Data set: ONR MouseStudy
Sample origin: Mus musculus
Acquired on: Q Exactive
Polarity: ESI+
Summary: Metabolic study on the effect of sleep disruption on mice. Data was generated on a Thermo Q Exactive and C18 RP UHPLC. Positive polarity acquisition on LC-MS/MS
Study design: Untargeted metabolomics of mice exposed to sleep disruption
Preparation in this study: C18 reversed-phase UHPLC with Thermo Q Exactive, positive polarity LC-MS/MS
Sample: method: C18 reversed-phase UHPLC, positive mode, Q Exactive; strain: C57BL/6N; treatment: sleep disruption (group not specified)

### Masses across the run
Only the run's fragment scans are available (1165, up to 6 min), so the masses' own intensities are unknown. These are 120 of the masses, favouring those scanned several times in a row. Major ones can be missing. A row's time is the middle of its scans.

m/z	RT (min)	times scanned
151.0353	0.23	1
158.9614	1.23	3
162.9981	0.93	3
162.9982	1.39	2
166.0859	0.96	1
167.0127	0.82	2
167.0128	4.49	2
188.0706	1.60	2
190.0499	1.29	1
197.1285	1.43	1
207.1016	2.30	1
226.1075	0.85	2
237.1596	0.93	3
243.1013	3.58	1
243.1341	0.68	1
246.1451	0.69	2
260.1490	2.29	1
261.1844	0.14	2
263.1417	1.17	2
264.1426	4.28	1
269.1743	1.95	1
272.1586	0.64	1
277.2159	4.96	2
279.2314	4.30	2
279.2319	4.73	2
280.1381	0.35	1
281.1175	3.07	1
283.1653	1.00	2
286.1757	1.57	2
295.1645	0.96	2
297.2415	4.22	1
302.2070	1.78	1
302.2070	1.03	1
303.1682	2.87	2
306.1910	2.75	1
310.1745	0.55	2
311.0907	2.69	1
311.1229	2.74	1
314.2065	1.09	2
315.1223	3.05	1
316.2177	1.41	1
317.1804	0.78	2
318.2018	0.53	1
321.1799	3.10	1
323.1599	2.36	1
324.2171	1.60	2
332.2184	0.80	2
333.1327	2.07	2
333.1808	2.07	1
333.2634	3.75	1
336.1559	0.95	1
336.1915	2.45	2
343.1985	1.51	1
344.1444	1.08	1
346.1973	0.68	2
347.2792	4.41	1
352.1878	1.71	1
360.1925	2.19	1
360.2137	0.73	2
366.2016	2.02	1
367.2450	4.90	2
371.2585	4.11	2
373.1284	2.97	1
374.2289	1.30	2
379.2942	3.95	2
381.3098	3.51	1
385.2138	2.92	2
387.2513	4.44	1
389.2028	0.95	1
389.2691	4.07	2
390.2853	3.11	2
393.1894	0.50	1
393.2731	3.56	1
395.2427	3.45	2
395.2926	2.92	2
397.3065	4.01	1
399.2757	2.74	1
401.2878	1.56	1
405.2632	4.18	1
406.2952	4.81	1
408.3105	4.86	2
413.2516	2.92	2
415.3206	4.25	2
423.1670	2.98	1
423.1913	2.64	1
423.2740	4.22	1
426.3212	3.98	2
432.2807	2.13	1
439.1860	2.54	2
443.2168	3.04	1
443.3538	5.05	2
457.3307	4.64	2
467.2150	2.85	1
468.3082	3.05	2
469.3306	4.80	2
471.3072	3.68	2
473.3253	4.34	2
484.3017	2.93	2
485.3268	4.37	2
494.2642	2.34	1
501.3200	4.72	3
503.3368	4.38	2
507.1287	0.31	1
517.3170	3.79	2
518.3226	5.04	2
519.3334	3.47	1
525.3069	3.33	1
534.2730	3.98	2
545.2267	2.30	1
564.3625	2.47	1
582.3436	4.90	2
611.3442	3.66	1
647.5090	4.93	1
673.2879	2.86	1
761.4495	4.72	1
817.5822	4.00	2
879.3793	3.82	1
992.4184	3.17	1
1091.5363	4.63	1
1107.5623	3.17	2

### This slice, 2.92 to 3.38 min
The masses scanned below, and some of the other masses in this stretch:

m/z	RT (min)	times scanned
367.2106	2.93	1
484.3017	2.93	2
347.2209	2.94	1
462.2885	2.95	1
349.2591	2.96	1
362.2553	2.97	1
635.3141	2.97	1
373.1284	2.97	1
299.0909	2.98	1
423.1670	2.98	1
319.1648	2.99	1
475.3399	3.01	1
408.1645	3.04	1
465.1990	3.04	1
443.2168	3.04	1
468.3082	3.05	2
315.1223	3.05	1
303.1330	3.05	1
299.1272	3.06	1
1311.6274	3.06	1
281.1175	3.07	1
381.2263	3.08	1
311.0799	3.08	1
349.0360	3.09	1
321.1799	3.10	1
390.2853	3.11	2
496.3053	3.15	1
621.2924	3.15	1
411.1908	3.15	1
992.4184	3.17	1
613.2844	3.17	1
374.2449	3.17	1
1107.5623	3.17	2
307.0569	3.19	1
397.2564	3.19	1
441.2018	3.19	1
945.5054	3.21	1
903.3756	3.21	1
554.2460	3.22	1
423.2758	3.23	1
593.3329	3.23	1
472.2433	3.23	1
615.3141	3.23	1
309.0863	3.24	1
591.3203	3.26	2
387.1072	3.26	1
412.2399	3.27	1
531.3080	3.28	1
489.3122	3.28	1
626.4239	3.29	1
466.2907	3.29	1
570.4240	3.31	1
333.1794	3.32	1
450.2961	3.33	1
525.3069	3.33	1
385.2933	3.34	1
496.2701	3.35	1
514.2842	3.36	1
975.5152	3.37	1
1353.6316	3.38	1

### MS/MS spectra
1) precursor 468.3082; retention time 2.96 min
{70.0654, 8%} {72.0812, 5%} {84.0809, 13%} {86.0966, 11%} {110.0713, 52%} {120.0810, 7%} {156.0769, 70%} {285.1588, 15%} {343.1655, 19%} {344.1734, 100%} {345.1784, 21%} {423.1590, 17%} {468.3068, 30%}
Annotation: Best ion formula, uncertain: C24H42N3O6+. This scan alone may not settle the call.

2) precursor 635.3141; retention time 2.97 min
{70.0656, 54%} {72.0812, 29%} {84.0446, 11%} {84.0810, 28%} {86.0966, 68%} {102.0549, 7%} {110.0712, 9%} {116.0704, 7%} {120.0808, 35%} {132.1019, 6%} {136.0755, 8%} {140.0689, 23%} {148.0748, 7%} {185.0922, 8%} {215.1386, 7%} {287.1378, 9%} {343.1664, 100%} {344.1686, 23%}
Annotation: Low-mass fragments fit 136.0755 C8H10NO+, 132.1019 C6H14NO2+, 120.0808 C8H10N+, 116.0704 C5H10NO2+, 110.0712 C5H8N3+, 102.0549 C4H8NO2+, 86.0966 C5H12N+, 84.0810 C5H10N+, 84.0446 C4H6NO+, 72.0812 C4H10N+, 70.0656 C4H8N+. Possible markers: 120.0808 (phenylalanine immonium), 86.0966 (leucine or isoleucine immonium), 84.0810 (lysine or pipecolate immonium).

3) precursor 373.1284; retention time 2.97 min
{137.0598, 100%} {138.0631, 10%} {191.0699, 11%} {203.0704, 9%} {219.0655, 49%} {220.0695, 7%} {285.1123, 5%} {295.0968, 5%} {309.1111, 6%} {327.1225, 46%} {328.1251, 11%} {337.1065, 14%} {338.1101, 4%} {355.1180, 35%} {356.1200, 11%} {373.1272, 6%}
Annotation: Ion C20H21O7+, likely [M+H]+ of C20H20O7; structure open.
Peak formulas, by exact mass:
  373.1272 precursor
  355.1180 C20H19O6+
  337.1065 C20H17O5+
  327.1225 C19H19O5+
  309.1111 C19H17O4+
  295.0968 C18H15O4+
  285.1123 C17H17O4+
  219.0655 C12H11O4+
  203.0704 C12H11O3+
  191.0699 C11H11O3+
  137.0598 C8H9O2+

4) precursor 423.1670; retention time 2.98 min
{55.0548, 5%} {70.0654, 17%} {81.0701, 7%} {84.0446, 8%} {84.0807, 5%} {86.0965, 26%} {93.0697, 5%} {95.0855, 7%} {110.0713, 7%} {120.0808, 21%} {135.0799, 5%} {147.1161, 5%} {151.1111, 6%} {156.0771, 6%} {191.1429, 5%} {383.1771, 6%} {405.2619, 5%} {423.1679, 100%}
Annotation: Low-mass fragments fit 147.1161 C11H15+, 120.0808 C8H10N+, 110.0713 C5H8N3+, 95.0855 C7H11+, 93.0697 C7H9+, 86.0965 C5H12N+, 84.0807 C5H10N+, 84.0446 C4H6NO+, 81.0701 C6H9+, 70.0654 C4H8N+, 55.0548 C4H7+. Possible markers: 120.0808 (phenylalanine immonium), 110.0713 (histidine immonium), 86.0965 (leucine or isoleucine immonium).

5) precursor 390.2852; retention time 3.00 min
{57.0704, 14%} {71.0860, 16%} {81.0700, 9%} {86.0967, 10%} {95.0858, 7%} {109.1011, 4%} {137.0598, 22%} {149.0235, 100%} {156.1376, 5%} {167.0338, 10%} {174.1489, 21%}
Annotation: Best ion formula, uncertain: C20H40NO6+. This scan alone may not settle the call.
Peak formulas, by exact mass:
  174.1489 C9H20NO2+
  167.0338 C8H7O4+
  156.1376 C9H18NO+
  149.0235 C8H5O3+
  137.0598 C8H9O2+
  109.1011 C8H13+
  95.0858 C7H11+
  81.0700 C6H9+
  71.0860 C5H11+
  57.0704 C4H9+

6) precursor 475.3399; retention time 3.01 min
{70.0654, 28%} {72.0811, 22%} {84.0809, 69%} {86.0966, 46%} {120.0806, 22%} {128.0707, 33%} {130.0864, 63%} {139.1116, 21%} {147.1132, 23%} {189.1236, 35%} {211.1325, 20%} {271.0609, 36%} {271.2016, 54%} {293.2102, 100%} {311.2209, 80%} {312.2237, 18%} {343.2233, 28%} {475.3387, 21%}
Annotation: Low-mass fragments fit 147.1132 C6H15N2O2+, 139.1116 C9H15O+, 130.0864 C6H12NO2+, 128.0707 C6H10NO2+, 120.0806 C8H10N+, 86.0966 C5H12N+, 84.0809 C5H10N+, 72.0811 C4H10N+, 70.0654 C4H8N+. Possible markers: 120.0806 (phenylalanine immonium), 86.0966 (leucine or isoleucine immonium), 84.0809 (lysine or pipecolate immonium).

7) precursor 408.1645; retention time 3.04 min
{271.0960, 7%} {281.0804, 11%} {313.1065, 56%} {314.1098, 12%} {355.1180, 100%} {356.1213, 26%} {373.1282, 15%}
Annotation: Tentatively COc1cc(CCC(=O)O)cc(-c2cc(CCC(=O)O)cc(OC)c2O)c1O (C20H22O8, [M+NH4]+). Likely class: Phenylpropanoic acids.
Candidates for C20H22O8 [M+NH4]+, with the chance of each:
  COc1cc(CCC(=O)O)cc(-c2cc(CCC(=O)O)cc(OC)c2O)c1O: 64%
  something else: 36%
Peak formulas, by exact mass:
  373.1282 C20H21O7+
  355.1180 C20H19O6+
  313.1065 C18H17O5+
  281.0804 C17H13O4+
  271.0960 C16H15O4+

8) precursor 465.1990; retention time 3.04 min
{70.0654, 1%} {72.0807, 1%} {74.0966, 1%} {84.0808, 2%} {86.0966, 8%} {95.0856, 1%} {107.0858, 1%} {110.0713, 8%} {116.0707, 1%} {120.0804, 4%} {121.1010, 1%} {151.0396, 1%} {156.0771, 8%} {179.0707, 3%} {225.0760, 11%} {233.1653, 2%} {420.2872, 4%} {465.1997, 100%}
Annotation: Ion C24H30N2NaO6+, likely [M+Na]+ of C24H30N2O6; structure open. Likely class: Cinnamic acids and derivatives. This ion alone may not settle the call.
Peak formulas, by exact mass:
  465.1997 precursor
  233.1653 C14H21N2O+
  225.0760 C11H13O5+
  179.0707 C10H11O3+
  151.0396 C8H7O3+
  121.1010 C9H13+
  120.0804 C8H10N+
  116.0707 C5H10NO2+
  107.0858 C8H11+
  95.0856 C7H11+
  86.0966 C5H12N+
  84.0808 C5H10N+
  74.0966 C4H12N+
  72.0807 C4H10N+
  70.0654 C4H8N+

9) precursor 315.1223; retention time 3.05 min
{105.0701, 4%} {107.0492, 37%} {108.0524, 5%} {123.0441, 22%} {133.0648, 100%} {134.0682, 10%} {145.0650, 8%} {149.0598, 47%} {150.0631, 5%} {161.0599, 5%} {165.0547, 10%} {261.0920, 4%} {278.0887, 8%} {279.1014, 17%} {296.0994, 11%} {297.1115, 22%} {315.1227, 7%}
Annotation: Ion C18H19O5+, likely [M+H]+ of C18H18O5; structure open. Likely class: Furanoid lignans.
Candidates for C18H18O5 [M+H]+, with the chance of each:
  5-Hydroxyenterolactone, O=C1OCC(Cc2cccc(O)c2)C1Cc1cc(O)cc(O)c1: 26%
  4'-Hydroxyenterolactone, O=C1OCC(Cc2ccc(O)c(O)c2)C1Cc1cccc(O)c1: 10%
  4-Hydroxyenterolactone, O=C1OCC(Cc2cccc(O)c2)C1Cc1ccc(O)c(O)c1: 8%
  6'-Hydroxyenterolactone, O=C1OCC(Cc2cc(O)ccc2O)C1Cc1cccc(O)c1: 4%
  6-Hydroxyenterolactone, O=C1OCC(Cc2cccc(O)c2)C1Cc1cc(O)ccc1O: 4%
  something else: 48%
Peak formulas, by exact mass:
  315.1227 precursor
  297.1115 C18H17O4+
  279.1014 C18H15O3+
  261.0920 C18H13O2+
  165.0547 C9H9O3+
  161.0599 C10H9O2+
  149.0598 C9H9O2+
  145.0650 C10H9O+
  133.0648 C9H9O+
  123.0441 C7H7O2+
  107.0492 C7H7O+
  105.0701 C8H9+

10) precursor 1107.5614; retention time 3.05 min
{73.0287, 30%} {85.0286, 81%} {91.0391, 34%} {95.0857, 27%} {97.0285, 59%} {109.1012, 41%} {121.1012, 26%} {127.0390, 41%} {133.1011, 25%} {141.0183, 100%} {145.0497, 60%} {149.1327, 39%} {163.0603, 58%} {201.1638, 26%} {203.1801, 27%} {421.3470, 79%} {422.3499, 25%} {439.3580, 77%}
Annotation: Tentatively CC1(C)CC2C3=CCC4C5(C)CCC(OC6OC(C(=O)O)C(O)C(O)C6OC6OC(CO)C(O)C(O)C6OC6OC(CO)C(O)C(O)C6O)C(C)(CO)C5CCC4(C)C3(C)CCC2(C)C(OC2OCC(O)C(O)C2O)C1O or a related isomer (C53H86O24, [M+H]+). Likely class: Prenol lipids.
Peak formulas, by exact mass:
  439.3580 C30H47O2+
  421.3470 C30H45O+
  203.1801 C15H23+
  201.1638 C15H21+
  163.0603 C6H11O5+
  149.1327 C11H17+
  145.0497 C6H9O4+
  141.0183 C6H5O4+
  133.1011 C10H13+
  127.0390 C6H7O3+
  121.1012 C9H13+
  109.1012 C8H13+
  97.0285 C5H5O2+
  95.0857 C7H11+
  91.0391 C3H7O3+
  85.0286 C4H5O2+
  73.0287 C3H5O2+

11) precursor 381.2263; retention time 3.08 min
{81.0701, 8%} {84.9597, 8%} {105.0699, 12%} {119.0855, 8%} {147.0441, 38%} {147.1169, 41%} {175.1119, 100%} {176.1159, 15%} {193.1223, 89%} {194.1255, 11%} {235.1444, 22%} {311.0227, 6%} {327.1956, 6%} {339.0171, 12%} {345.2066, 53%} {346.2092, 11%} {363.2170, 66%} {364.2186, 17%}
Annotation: Ion C21H33O6+, likely [M+H]+ of C21H32O6; structure open.
Peak formulas, by exact mass:
  363.2170 C21H31O5+
  345.2066 C21H29O4+
  327.1956 C21H27O3+
  193.1223 C12H17O2+
  175.1119 C12H15O+
  147.1169 C11H15+
  147.0441 C9H7O2+
  119.0855 C9H11+
  105.0699 C8H9+
  81.0701 C6H9+

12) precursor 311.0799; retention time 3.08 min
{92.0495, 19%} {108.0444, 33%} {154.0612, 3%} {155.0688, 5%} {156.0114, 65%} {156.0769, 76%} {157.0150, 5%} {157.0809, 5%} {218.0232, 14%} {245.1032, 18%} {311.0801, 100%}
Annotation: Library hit: Sulfadimethoxine; C12H14N4O4S; [M+H]+; c1(OC)cc(NS(=O)(=O)c2ccc(N)cc2)nc(OC)n1. Ambiguous: Sulfadoxine (COc1ncnc(NS(=O)(=O)c2ccc(N)cc2)c1OC) fits too. Class: Benzenoids / Benzene and substituted derivatives.
Peak formulas, by exact mass:
  311.0801 precursor
  245.1032 C12H13N4O2+
  218.0232 C6H8N3O4S+
  156.0769 C6H10N3O2+
  156.0114 C6H6NO2S+
  154.0612 C6H8N3O2+
  108.0444 C6H6NO+
  92.0495 C6H6N+

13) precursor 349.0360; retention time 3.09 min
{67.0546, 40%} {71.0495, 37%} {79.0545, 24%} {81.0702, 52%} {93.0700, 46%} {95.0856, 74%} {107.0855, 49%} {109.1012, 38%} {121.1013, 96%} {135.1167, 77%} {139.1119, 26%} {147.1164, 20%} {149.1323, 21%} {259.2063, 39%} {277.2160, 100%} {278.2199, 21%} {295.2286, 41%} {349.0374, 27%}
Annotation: Elutes with scan 12, and together they fit one molecule, C12H14N4O4S, as [M+H]+ there and [M+K]+ here. So this ion is probably C12H14KN4O4S+.
Peak formulas, by exact mass:
  349.0374 precursor
  121.1013 C9H13+
  109.1012 C8H13+
  107.0855 C8H11+
  95.0856 C7H11+
  93.0700 C7H9+
  81.0702 C6H9+
  79.0545 C6H7+
  71.0495 C4H7O+
  67.0546 C5H7+

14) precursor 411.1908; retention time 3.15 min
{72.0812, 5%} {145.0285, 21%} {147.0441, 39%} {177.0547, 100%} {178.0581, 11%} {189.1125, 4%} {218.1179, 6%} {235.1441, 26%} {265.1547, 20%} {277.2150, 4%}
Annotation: Likely COc1cc(C=CC(=O)NCCCCNC(=O)C=Cc2ccc(O)cc2)ccc1O (C23H26N2O5, [M+H]+). Likely class: Cinnamic acids and derivatives.
Candidates for C23H26N2O5 [M+H]+, with the chance of each:
  COc1cc(C=CC(=O)NCCCCNC(=O)C=Cc2ccc(O)cc2)ccc1O: 72%
  Coumaroyl feruloylputrescine, COc1cc(C=CC(=O)N(CCCCN)C(=O)C=Cc2ccc(O)cc2)ccc1O: 4%
  something else: 24%
Peak formulas, by exact mass:
  265.1547 C14H21N2O3+
  235.1441 C13H19N2O2+ from *NCCCCNC(=O)C=Cc1ccc(O)cc1
  218.1179 C13H16NO2+ from *CCCCNC(=O)C=Cc1ccc(O)cc1
  189.1125 C9H17O4+
  177.0547 C10H9O3+ feruloyl acylium
  147.0441 C9H7O2+ coumaroyl acylium
  145.0285 C9H5O2+
  72.0812 C4H10N+

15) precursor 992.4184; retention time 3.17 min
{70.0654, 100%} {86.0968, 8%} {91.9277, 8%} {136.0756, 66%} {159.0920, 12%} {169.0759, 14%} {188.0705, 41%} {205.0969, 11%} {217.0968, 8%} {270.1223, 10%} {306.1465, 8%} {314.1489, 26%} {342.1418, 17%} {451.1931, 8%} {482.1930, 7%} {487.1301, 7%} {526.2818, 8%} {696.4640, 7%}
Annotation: [M+H]+ of C50H57N9O13; probably Legumenin, CC(C)C1NC(=O)C2NC(=O)C(Cc3ccc(O)cc3)NC(=O)C3CCCN3C(=O)C3CC(Oc4ccc(cc4)CC(NC1=O)C(=O)NC(C(C)O)C(=O)NC(C(=O)O)Cc1cn2c2ccccc12)C(=O)N3 or a near isomer. This scan alone may not settle the call.
Candidates for C50H57N9O13 [M+H]+, with the chance of each:
  Legumenin, CC(C)C1NC(=O)C2NC(=O)C(Cc3ccc(O)cc3)NC(=O)C3CCCN3C(=O)C3CC(Oc4ccc(cc4)CC(NC1=O)C(=O)NC(C(C)O)C(=O)NC(C(=O)O)Cc1cn2c2ccccc12)C(=O)N3: 32%
  something else: 68%
Peak formulas, by exact mass:
  314.1489 C17H20N3O3+
  306.1465 C16H16N7+
  217.0968 C12H13N2O2+
  205.0969 C11H13N2O2+
  188.0705 C11H10NO2+
  169.0759 C11H9N2+
  159.0920 C10H11N2+
  136.0756 C8H10NO+
  86.0968 C5H12N+
  70.0654 C4H8N+

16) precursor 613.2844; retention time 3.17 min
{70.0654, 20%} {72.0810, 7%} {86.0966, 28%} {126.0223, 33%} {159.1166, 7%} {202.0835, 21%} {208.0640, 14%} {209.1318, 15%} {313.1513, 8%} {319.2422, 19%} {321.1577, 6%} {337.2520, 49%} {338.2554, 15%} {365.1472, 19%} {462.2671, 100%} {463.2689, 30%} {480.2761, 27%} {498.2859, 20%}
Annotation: Composition C26H49N2O10S2+; not identified further. Likely class: Steroids and steroid derivatives.
Peak formulas, by exact mass:
  313.1513 C13H29O4S2+
  208.0640 C7H14NO4S+
  159.1166 C12H15+
  126.0223 C2H8NO3S+
  86.0966 C5H12N+
  72.0810 C4H10N+
  70.0654 C4H8N+

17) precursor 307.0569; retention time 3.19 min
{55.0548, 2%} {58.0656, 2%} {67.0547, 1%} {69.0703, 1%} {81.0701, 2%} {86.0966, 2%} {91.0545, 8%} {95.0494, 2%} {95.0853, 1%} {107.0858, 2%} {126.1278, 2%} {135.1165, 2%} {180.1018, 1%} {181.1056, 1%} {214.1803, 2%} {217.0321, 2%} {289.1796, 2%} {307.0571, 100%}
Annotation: Formula candidates: C14H15N2O2S2+ 0.55. If right, neutral C14H14N2O2S2, [M+H]+. If C14H15N2O2S2+: assigned ions: 217.0321 C12H9O2S+, 107.0858 C8H11+, 95.0853 C7H11+, 95.0494 C6H7O+, 91.0545 C7H7+, 81.0701 C6H9+, 69.0703 C5H9+, 67.0547 C5H7+, 58.0656 C3H8N+, 55.0548 C4H7+.

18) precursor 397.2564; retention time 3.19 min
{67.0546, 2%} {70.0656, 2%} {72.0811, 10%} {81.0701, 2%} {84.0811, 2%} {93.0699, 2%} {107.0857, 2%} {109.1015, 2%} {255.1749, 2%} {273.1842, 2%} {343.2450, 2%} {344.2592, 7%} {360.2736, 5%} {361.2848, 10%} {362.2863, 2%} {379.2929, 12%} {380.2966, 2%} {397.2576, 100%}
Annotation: Low-mass fragments fit 109.1015 C8H13+, 107.0857 C8H11+, 93.0699 C7H9+, 84.0811 C5H10N+, 81.0701 C6H9+, 72.0811 C4H10N+, 70.0656 C4H8N+, 67.0546 C5H7+. Possible markers: 84.0811 (lysine or pipecolate immonium), 70.0656 (proline immonium).

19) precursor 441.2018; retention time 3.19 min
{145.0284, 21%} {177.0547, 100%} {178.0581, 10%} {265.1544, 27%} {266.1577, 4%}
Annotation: Level 2: Diferuloyl putrescine | C24H28N2O6 | [M+H]+ | COc1cc(C=CC(=O)NCCCCNC(=O)C=Cc2ccc(O)c(OC)c2)ccc1O. (Phenols).
Peak formulas, by exact mass:
  265.1544 C14H21N2O3+ from *NCCCCNC(=O)C=Cc1ccc(O)c(OC)c1
  177.0547 C10H9O3+ feruloyl acylium
  145.0284 C9H5O2+

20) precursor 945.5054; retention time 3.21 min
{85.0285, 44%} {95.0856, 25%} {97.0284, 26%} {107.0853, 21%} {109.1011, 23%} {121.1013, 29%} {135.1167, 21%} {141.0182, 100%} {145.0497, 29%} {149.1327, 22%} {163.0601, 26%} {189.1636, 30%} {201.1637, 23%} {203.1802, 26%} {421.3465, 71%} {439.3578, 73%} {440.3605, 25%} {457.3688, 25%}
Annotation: Ion C47H77O19+, likely [M+H]+ of C47H76O19; structure open.
Candidates for C47H76O19 [M+H]+, with the chance of each:
  Kudzusaponin SA2, CC1(C)CC2C3=CCC4C5(C)CCC(OC6OC(C(=O)O)C(O)C(O)C6OC6OC(CO)C(O)C(O)C6O)C(C)(CO)C5CCC4(C)C3(C)CCC2(C)C(OC2OCC(O)C(O)C2O)C1O: 15%
  something else: 85%
Peak formulas, by exact mass:
  457.3688 C30H49O3+
  439.3578 C30H47O2+
  421.3465 C30H45O+
  203.1802 C15H23+
  201.1637 C15H21+
  189.1636 C14H21+
  163.0601 C6H11O5+
  149.1327 C11H17+
  145.0497 C6H9O4+
  141.0182 C6H5O4+
  135.1167 C10H15+
  121.1013 C9H13+
  109.1011 C8H13+
  107.0853 C8H11+
  97.0284 C5H5O2+
  95.0856 C7H11+
  85.0285 C4H5O2+

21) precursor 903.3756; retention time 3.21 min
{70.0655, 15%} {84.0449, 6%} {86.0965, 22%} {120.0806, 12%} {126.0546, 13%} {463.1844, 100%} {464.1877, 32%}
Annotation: Comes out with scan 19, and together they fit one molecule, C24H28N2O6, as [M+H]+ there and [2M+Na]+ here. Tentatively Diferuloyl putrescine, COc1cc(C=CC(=O)NCCCCNC(=O)C=Cc2ccc(O)c(OC)c2)ccc1O or a related isomer (C24H28N2O6, [2M+Na]+). This ion alone may not settle the call.
Peak formulas, by exact mass:
  126.0546 C6H8NO2+
  120.0806 C8H10N+
  86.0965 C5H12N+
  84.0449 C4H6NO+
  70.0655 C4H8N+

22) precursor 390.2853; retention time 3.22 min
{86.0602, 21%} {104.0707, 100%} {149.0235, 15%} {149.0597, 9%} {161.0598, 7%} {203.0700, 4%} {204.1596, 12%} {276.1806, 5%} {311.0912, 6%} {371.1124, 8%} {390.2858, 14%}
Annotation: Formula candidates: C20H40NO6+ 0.60. If C20H40NO6+: peaks explained: 276.1806 C13H26NO5+, 204.1596 C10H22NO3+, 161.0598 C10H9O2+, 149.0597 C9H9O2+, 149.0235 C8H5O3+.

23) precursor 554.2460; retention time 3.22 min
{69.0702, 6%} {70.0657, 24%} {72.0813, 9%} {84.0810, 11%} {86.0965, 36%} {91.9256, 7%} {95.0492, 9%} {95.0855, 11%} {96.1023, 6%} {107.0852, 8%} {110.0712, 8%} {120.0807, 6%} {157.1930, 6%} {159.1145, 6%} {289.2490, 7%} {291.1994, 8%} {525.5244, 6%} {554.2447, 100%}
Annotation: Low-mass fragments fit 120.0807 C8H10N+, 110.0712 C5H8N3+, 107.0852 C8H11+, 95.0855 C7H11+, 95.0492 C6H7O+, 86.0965 C5H12N+, 84.0810 C5H10N+, 72.0813 C4H10N+, 70.0657 C4H8N+, 69.0702 C5H9+. Possible markers: 120.0807 (phenylalanine immonium), 110.0712 (histidine immonium), 86.0965 (leucine or isoleucine immonium).

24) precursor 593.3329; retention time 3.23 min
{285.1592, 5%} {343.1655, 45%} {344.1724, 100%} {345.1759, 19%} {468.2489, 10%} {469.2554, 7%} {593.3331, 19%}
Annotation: Ion C33H45N4O6+, likely [M+H]+ of C33H44N4O6; structure open. Likely class: Tetrapyrroles and derivatives.
Candidates for C33H44N4O6 [M+H]+, with the chance of each:
  CCC1=C(C)C(Cc2[nH]c(C=C3N=C(CC4NC(=O)C(C)C4CC)C(C)=C3CCC(=O)O)c(CCC(=O)O)c2C)NC1=O (in silico): 16%
  something else: 84%
Peak formulas, by exact mass:
  593.3331 precursor
  468.2489 C26H34N3O5+
  344.1724 C19H24N2O4+•
  343.1655 C19H23N2O4+
  285.1592 C17H21N2O2+

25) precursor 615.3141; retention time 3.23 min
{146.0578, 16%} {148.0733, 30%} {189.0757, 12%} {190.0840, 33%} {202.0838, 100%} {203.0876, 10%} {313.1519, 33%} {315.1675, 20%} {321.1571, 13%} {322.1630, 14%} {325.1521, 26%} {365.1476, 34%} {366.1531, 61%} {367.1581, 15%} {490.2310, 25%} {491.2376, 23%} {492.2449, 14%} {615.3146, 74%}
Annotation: Comes out with scan 24, and the two masses fit one molecule, C33H44N4O6, as [M+H]+ there and [M+Na]+ here. Tentatively Urobilinogen, CCC1=C(C)C(Cc2[nH]c(Cc3[nH]c(CC4NC(=O)C(C)=C4CC)c(C)c3CCC(=O)O)c(CCC(=O)O)c2C)NC1=O (C33H44N4O6, [M+Na]+). Likely class: Tetrapyrroles and derivatives.
Candidates for C33H44N4O6 [M+Na]+, with the chance of each:
  Urobilinogen, CCC1=C(C)C(Cc2[nH]c(Cc3[nH]c(CC4NC(=O)C(C)=C4CC)c(C)c3CCC(=O)O)c(CCC(=O)O)c2C)NC1=O: 64%
  CCC1=C(C)C(Cc2[nH]c(Cc3[nH]c(CC4NC(=O)C(CC)=C4C)c(C)c3CCC(=O)O)c(CCC(=O)O)c2C)NC1=O: 4%
  something else: 32%
Peak formulas, by exact mass:
  615.3146 precursor
  492.2449 C26H35N3NaO5+
  491.2376 C26H34N3NaO5+•
  490.2310 C26H33N3NaO5+
  366.1531 C16H22N4O6+•
  365.1476 C19H22N2NaO4+
  322.1630 C15H25NNaO5+
  202.0838 C10H13NNaO2+
  190.0840 C9H13NNaO2+
  189.0757 C8H13O5+
  148.0733 C7H11NNaO+
  146.0578 C7H9NNaO+

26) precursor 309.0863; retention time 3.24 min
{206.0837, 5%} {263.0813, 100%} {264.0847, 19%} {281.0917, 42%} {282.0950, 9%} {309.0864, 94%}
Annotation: Likely Flazin, O=C(O)c1cc2c([nH]c3ccccc32)c(-c2ccc(CO)o2)n1 (C17H12N2O4, [M+H]+).
Candidates for C17H12N2O4 [M+H]+, with the chance of each:
  Flazin, O=C(O)c1cc2c([nH]c3ccccc32)c(-c2ccc(CO)o2)n1: 75%
  something else: 25%
Peak formulas, by exact mass:
  309.0864 precursor
  281.0917 C16H13N2O3+
  263.0813 C16H11N2O2+

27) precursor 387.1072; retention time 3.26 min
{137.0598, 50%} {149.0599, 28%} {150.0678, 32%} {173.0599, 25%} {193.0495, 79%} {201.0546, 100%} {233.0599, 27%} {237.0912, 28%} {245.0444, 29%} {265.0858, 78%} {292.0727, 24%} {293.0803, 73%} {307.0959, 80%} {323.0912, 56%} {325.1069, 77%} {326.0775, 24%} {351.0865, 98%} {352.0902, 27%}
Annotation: Tentatively DCA-CC, COc1cc(C2Oc3c(OC)cc(C=CC(=O)O)cc3C2C(=O)O)ccc1O or a related isomer (C20H18O8, [M+H]+).
Candidates for C20H18O8 [M+H]+, with the chance of each:
  DCA-CC, COc1cc(C2Oc3c(OC)cc(C=CC(=O)O)cc3C2C(=O)O)ccc1O: 15%
  COc1cc(C=C(C(=O)O)C(=Cc2ccc(O)c(OC)c2)C(=O)O)ccc1O: 12%
  something else: 73%
Peak formulas, by exact mass:
  351.0865 C20H15O6+
  326.0775 C18H14O6+•
  325.1069 C19H17O5+
  323.0912 C19H15O5+
  307.0959 C19H15O4+
  293.0803 C18H13O4+
  292.0727 C18H12O4+•
  265.0858 C17H13O3+
  245.0444 C13H9O5+
  237.0912 C16H13O2+
  233.0599 C16H9O2+
  201.0546 C12H9O3+
  193.0495 C10H9O4+
  173.0599 C11H9O2+
  150.0678 C9H10O2+•
  149.0599 C9H9O2+
  137.0598 C8H9O2+

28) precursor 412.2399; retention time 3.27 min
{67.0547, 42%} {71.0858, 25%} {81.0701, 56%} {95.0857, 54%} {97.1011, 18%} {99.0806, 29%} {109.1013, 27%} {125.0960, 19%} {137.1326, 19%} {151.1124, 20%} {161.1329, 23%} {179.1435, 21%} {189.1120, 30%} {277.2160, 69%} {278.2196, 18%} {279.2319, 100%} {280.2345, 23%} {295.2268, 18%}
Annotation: Low-mass fragments fit 161.1329 C12H17+, 151.1124 C10H15O+, 137.1326 C10H17+, 125.0960 C8H13O+, 109.1013 C8H13+, 99.0806 C6H11O+, 97.1011 C7H13+, 95.0857 C7H11+, 81.0701 C6H9+, 71.0858 C5H11+, 67.0547 C5H7+.

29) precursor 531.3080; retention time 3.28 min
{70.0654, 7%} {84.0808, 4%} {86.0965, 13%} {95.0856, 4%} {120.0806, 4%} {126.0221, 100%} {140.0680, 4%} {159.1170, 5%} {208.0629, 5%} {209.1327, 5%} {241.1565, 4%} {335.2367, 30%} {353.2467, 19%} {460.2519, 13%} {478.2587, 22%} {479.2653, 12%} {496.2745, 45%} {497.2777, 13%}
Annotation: Best ion formula, uncertain: C26H47N2O7S+. Likely class: Steroids and steroid derivatives.
Candidates for C26H43NO7S [M+NH4]+, with the chance of each:
  CC(CCC(=O)NCCS(=O)(=O)O)C1CCC2C3C(=O)C(O)C4CC(O)CCC4(C)C3CCC12C (in silico): 14%
  something else: 86%
Peak formulas, by exact mass:
  496.2745 C26H42NO6S+
  460.2519 C26H38NO4S+
  159.1170 C12H15+
  126.0221 C2H8NO3S+
  120.0806 C8H10N+
  95.0856 C7H11+
  86.0965 C5H12N+
  84.0808 C5H10N+
  70.0654 C4H8N+

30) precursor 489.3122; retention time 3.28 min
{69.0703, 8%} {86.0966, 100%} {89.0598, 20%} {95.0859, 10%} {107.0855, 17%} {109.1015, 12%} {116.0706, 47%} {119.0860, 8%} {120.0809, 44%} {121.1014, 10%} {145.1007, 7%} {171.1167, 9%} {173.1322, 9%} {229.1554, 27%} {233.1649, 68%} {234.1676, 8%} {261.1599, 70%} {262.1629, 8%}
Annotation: Low-mass fragments fit 173.1322 C13H17+, 171.1167 C13H15+, 145.1007 C11H13+, 121.1014 C9H13+, 120.0809 C8H10N+, 119.0860 C9H11+, 116.0706 C5H10NO2+, 109.1015 C8H13+, 107.0855 C8H11+, 95.0859 C7H11+, 89.0598 C4H9O2+, 86.0966 C5H12N+, 69.0703 C5H9+. Possible markers: 120.0809 (phenylalanine immonium), 89.0598 (polyethylene glycol unit), 86.0966 (leucine or isoleucine immonium). Formula candidates: C31H41N2O3+ 0.12.

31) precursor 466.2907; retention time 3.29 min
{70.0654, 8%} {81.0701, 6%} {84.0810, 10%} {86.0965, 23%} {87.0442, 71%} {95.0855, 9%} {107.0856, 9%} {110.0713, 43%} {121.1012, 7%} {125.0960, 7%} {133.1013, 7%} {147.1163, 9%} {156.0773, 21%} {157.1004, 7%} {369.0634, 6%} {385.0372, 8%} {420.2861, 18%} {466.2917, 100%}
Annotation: Precursor loses CH2O2 to 420.2861. Formula candidates: C24H40N3O6+ 0.80. If right, neutral C24H39N3O6, [M+H]+. If C24H40N3O6+: assigned ions: 420.2861 C23H38N3O4+, 157.1004 C12H13+, 156.0773 C6H10N3O2+, 147.1163 C11H15+, 133.1013 C10H13+, 125.0960 C8H13O+, 121.1012 C9H13+, 110.0713 C5H8N3+, 107.0856 C8H11+, 95.0855 C7H11+, 87.0442 C4H7O2+, 86.0965 C5H12N+, 84.0810 C5H10N+, 81.0701 C6H9+, 70.0654 C4H8N+.

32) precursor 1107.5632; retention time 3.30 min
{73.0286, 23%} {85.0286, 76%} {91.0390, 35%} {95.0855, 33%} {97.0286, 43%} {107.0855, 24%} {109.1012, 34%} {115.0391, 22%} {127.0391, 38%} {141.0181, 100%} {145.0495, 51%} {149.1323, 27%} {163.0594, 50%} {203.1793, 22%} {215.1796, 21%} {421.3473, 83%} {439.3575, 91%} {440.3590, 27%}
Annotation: Tentatively CC1(C)CC2C3=CCC4C5(C)CCC(OC6OC(C(=O)O)C(O)C(O)C6OC6OC(CO)C(O)C(O)C6OC6OC(CO)C(O)C(O)C6O)C(C)(CO)C5CCC4(C)C3(C)CCC2(C)C(OC2OCC(O)C(O)C2O)C1O or a related isomer (C53H86O24, [M+H]+). Likely class: Prenol lipids.
Peak formulas, by exact mass:
  439.3575 C30H47O2+
  421.3473 C30H45O+
  215.1796 C16H23+
  203.1793 C15H23+
  163.0594 C6H11O5+
  149.1323 C11H17+
  145.0495 C6H9O4+
  141.0181 C6H5O4+
  127.0391 C6H7O3+
  115.0391 C5H7O3+
  109.1012 C8H13+
  107.0855 C8H11+
  97.0286 C5H5O2+
  95.0855 C7H11+
  91.0390 C3H7O3+
  85.0286 C4H5O2+
  73.0286 C3H5O2+

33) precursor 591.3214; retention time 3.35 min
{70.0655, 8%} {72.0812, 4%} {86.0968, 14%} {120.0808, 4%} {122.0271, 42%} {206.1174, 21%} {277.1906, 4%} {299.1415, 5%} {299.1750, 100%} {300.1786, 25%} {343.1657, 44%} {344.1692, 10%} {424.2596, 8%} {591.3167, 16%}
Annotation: Low-mass fragments fit 86.0968 C5H12N+, 70.0655 C4H8N+.

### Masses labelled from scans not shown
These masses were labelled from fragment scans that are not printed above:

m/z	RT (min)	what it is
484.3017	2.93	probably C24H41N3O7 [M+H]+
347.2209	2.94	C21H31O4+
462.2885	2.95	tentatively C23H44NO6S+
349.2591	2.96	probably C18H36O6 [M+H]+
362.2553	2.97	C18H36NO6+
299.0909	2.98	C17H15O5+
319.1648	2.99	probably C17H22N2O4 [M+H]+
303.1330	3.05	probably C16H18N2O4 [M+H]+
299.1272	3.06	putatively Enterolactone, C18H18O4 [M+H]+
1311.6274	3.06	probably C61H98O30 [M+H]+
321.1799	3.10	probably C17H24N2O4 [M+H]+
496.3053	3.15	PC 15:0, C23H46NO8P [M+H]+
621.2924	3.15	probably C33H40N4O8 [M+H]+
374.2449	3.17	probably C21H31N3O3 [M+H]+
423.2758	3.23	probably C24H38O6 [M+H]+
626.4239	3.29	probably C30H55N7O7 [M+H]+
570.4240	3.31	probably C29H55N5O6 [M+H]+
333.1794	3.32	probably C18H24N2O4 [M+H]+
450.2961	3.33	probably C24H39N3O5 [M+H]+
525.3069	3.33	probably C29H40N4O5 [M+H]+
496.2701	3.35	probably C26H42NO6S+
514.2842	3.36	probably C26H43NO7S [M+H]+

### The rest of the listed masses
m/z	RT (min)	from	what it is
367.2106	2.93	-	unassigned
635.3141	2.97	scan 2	unassigned
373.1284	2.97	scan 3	probably C20H20O7 [M+H]+
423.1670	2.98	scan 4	unassigned
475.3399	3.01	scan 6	unassigned
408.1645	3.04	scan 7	tentatively COc1cc(CCC(=O)O)cc(-c2cc(CCC(=O)O)cc(OC)c2O)c1O, C20H22O8 [M+NH4]+
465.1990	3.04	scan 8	probably C24H30N2O6 [M+Na]+
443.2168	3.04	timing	probably [M+H]+ of the molecule that gives 465.1990 (C24H30N2O6)
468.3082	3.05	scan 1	tentatively C24H42N3O6+
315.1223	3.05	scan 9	probably C18H18O5 [M+H]+
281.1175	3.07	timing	probably [M+H-H2O]+ of the molecule that gives 299.1272 (putatively Enterolactone)
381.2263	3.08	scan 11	probably C21H32O6 [M+H]+
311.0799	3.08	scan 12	putatively Sulfadimethoxine or an isomer, C12H14N4O4S [M+H]+, often an added standard
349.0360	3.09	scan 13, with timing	probably [M+K]+ of the molecule that gives 311.0799 (putatively Sulfadimethoxine or an isomer), often an added standard
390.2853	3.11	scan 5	tentatively C20H40NO6+
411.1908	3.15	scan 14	likely COc1cc(C=CC(=O)NCCCCNC(=O)C=Cc2ccc(O)cc2)ccc1O, C23H26N2O5 [M+H]+
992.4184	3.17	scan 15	likely Legumenin or an isomer, C50H57N9O13 [M+H]+
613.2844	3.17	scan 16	C26H49N2O10S2+
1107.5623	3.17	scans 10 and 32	tentatively CC1(C)CC2C3=CCC4C5(C)CCC(OC6OC(C(=O)O)C(O)C(O)C6OC6OC(CO)C(O)C(O)C6OC6OC(CO)C(O)C(O)C6O)C(C)(CO)C5CCC4(C)C3(C)CCC2(C)C(OC2OCC(O)C(O)C2O)C1O or an isomer, C53H86O24 [M+H]+
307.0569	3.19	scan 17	unassigned
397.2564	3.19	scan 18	unassigned
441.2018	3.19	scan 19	putatively Diferuloyl putrescine, C24H28N2O6 [M+H]+
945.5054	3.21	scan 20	probably C47H76O19 [M+H]+
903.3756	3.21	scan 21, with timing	probably [2M+Na]+ of the molecule that gives 441.2018 (putatively Diferuloyl putrescine)
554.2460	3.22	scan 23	unassigned
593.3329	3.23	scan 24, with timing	probably [M+H]+ of the molecule that gives 615.3141 (tentatively Urobilinogen)
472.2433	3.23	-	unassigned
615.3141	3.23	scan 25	tentatively Urobilinogen, C33H44N4O6 [M+Na]+
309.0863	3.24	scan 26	likely Flazin, C17H12N2O4 [M+H]+
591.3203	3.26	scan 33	unassigned
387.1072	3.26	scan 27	tentatively DCA-CC or an isomer, C20H18O8 [M+H]+
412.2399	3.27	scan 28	unassigned
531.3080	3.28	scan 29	tentatively C26H47N2O7S+
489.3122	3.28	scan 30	unassigned
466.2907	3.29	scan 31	unassigned
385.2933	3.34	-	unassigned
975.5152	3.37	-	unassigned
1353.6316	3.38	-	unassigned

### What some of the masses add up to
- At 3.04 min, 2 masses probably come from one molecule, C24H30N2O6: 465.1990 [M+Na]+ and 443.2168 [M+H]+.
- At 3.06 min, 2 masses probably come from one molecule, putatively Enterolactone (C18H18O4): 299.1272 [M+H]+ and 281.1175 [M+H-H2O]+.
- At 3.08 min, 2 masses probably come from one molecule, putatively Sulfadimethoxine or an isomer (C12H14N4O4S), often an added standard: 311.0799 [M+H]+ and 349.0360 [M+K]+.
- At 3.19 min, 2 masses probably come from one molecule, putatively Diferuloyl putrescine (C24H28N2O6): 441.2018 [M+H]+ and 903.3756 [2M+Na]+.
- At 3.23 min, 2 masses probably come from one molecule, tentatively Urobilinogen (C33H44N4O6): 615.3141 [M+Na]+ and 593.3329 [M+H]+.